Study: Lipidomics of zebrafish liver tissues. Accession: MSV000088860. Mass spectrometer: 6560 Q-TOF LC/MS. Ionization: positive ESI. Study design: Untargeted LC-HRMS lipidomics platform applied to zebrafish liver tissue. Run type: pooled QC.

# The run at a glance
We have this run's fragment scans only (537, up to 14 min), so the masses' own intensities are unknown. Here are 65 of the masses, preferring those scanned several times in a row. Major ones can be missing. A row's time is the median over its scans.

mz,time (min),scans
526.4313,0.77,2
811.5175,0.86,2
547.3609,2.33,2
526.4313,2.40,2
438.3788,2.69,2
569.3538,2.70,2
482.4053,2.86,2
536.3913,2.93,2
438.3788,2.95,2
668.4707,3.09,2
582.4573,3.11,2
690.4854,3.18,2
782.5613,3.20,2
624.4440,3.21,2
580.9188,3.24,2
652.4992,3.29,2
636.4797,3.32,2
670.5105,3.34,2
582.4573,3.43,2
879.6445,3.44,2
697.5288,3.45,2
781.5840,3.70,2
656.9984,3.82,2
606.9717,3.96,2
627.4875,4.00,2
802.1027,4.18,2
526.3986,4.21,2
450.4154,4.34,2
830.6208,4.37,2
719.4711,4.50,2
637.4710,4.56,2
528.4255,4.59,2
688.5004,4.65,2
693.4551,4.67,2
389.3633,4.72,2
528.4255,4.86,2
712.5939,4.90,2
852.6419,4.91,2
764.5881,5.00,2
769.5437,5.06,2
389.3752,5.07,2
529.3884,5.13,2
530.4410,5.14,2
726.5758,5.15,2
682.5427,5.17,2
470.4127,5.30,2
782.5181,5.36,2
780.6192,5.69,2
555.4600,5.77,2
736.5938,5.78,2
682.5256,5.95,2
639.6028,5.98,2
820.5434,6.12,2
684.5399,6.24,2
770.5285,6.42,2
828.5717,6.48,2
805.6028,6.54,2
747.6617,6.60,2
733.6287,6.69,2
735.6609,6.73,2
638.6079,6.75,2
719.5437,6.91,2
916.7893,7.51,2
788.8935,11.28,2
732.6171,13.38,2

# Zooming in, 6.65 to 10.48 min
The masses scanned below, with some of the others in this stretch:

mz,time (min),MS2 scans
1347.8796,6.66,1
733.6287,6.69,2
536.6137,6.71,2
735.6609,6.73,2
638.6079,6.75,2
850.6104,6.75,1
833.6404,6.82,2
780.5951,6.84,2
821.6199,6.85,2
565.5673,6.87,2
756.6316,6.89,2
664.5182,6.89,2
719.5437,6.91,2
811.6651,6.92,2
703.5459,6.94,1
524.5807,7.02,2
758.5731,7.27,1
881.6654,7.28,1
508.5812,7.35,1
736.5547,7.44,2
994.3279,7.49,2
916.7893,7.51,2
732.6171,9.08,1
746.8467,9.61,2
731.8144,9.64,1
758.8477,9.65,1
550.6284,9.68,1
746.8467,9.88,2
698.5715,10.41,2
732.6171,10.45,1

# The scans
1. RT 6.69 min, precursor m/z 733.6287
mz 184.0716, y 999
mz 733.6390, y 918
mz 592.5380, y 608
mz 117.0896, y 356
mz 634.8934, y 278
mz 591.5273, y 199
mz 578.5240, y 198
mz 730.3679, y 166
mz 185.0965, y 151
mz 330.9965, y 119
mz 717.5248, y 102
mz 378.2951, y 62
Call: [M+H]+ of SM 36:0;O2, C41H85N2O6P (rule-based lipid annotation).
Fragment ions:
185.0965: C13H13O+
578.5240: C33H73NO4P+

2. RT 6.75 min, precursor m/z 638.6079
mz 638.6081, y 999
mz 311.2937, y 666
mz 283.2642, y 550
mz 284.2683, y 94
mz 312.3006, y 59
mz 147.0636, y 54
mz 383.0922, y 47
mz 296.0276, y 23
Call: Best ion formula, uncertain: C40H80NO4+. Confidence 0.85.
Fragment ions:
283.2642: C18H35O2+
311.2937: C20H39O2+
638.6081: C40H80NO4+ precursor

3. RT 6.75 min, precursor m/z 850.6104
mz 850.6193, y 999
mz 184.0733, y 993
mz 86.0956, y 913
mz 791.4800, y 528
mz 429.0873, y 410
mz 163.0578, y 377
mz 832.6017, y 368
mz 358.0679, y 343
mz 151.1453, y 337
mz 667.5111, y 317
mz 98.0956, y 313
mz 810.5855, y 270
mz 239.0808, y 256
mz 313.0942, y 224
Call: Fragments with one fitting formula: 98.0956 C6H12N+, 86.0956 C5H12N+.

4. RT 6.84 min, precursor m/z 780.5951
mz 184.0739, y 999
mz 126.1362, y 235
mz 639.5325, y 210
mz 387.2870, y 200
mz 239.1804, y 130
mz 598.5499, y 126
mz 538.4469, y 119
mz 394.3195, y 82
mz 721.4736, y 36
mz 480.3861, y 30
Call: Best ion formula, uncertain: C45H83NO7P+. Confidence 0.75. Likely class: Glycerophospholipids.
Fragment ions:
184.0739: C5H15NO4P+
239.1804: C18H23+
387.2870: C25H39O3+

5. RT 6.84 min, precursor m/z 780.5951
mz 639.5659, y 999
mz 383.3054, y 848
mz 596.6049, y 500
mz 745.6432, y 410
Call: Best ion formula, uncertain: C45H83NO7P+. Confidence 0.72. Likely class: Glycerophospholipids.

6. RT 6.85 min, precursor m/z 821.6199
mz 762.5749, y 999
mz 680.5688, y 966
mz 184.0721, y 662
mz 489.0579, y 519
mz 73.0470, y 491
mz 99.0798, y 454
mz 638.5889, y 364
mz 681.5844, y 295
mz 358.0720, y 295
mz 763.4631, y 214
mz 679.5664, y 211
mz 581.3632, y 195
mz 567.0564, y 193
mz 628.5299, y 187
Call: Best ion formula, uncertain: C47H86N2O7P+. This ion alone may not settle the call. Confidence 0.53.
Fragment ions:
99.0798: C6H11O+
184.0721: C5H15NO4P+
581.3632: C32H54O7P+
628.5299: C40H70NO4+
638.5889: C43H76NO2+
762.5749: C45H81NO6P+ (C2H5NO lost)

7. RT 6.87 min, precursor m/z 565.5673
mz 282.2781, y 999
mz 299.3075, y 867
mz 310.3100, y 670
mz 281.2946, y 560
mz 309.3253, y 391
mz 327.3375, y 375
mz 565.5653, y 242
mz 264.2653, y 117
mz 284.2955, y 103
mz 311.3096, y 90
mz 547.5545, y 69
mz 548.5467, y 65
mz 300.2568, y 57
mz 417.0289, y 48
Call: [M+H]+ of C36H72N2O2; probably N-[2-(hexadecanoylamino)ethyl]octadecanamide, CCCCCCCCCCCCCCCCCC(=O)NCCNC(=O)CCCCCCCCCCCCCCC or a near isomer. Confidence 0.72.
Fragment ions:
281.2946: C18H37N2+
282.2781: C18H36NO+
284.2955: C18H38NO+
309.3253: C20H41N2+
310.3100: C20H40NO+
327.3375: C20H43N2O+
547.5545: C36H71N2O+ (H2O lost)
565.5653: C36H73N2O2+ precursor

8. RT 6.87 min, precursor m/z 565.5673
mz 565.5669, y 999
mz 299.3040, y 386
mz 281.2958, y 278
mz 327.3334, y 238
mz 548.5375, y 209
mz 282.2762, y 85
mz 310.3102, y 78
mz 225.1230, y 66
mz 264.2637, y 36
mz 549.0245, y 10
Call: [M+H]+ of C36H72N2O2; a weak lead is N-[2-(hexadecanoylamino)ethyl]octadecanamide, CCCCCCCCCCCCCCCCCC(=O)NCCNC(=O)CCCCCCCCCCCCCCC or something close to it. This scan alone may not settle the call. Confidence 0.69.
Fragment ions:
281.2958: C18H37N2+
299.3040: C18H39N2O+
310.3102: C20H40NO+
548.5375: C36H70NO2+ (NH3 lost)
565.5669: C36H73N2O2+ precursor

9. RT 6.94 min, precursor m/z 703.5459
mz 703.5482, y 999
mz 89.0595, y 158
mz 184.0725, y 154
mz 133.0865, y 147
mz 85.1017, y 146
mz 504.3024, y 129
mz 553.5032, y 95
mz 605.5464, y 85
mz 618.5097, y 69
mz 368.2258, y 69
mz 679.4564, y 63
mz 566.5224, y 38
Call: Fragments with one fitting formula: 133.0865 C6H13O3+, 89.0595 C4H9O2+, 85.1017 C6H13+.

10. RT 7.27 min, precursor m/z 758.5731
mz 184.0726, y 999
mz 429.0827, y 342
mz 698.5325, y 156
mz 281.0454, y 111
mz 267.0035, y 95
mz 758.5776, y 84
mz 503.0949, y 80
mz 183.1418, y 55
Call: phosphatidylcholine; PC 34:2; C42H80NO8P; [M+H]+. Only the total of carbons and double bonds is known.
Fragment ions:
184.0726: C5H15NO4P+
758.5776: C42H81NO8P+ precursor

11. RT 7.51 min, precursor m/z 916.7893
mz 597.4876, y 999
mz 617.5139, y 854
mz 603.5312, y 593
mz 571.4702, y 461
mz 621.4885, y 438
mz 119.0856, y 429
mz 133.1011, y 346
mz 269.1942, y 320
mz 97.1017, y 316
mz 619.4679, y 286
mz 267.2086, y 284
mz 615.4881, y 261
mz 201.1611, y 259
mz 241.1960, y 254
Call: Fragments with one fitting formula: 133.1011 C10H13+, 119.0856 C9H11+, 97.1017 C7H13+.

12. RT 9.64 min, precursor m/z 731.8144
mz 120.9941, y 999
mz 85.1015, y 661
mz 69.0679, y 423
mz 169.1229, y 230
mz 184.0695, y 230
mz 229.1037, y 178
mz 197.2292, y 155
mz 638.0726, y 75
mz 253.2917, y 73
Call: Fragments with one fitting formula: 169.1229 C10H17O2+, 85.1015 C6H13+.

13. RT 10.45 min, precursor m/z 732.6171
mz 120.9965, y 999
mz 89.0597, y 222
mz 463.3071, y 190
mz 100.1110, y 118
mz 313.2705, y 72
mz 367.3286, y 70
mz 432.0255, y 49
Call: Fragments with one fitting formula: 100.1110 C6H14N+, 89.0597 C4H9O2+.

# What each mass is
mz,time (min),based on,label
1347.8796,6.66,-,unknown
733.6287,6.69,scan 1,"SM 36:0;O2, C41H85N2O6P [M+H]+"
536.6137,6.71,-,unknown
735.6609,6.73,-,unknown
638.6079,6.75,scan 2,tentatively C40H80NO4+
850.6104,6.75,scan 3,unknown
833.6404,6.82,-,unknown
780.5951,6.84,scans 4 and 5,tentatively C45H83NO7P+
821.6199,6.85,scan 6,tentatively C47H86N2O7P+
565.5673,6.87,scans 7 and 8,"likely N-[2-(hexadecanoylamino)ethyl]octadecanamide or an isomer, C36H72N2O2 [M+H]+, usually a lab contaminant"
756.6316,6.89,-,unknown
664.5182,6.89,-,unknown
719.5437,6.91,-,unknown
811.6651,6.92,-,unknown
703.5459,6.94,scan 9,unknown
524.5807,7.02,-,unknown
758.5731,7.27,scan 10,"PC 34:2, C42H80NO8P [M+H]+"
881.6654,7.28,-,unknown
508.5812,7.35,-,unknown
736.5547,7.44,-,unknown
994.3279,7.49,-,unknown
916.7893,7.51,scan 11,unknown
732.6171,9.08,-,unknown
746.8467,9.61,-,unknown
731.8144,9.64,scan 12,unknown
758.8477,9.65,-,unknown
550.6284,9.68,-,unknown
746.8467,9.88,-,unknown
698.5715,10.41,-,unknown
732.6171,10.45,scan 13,unknown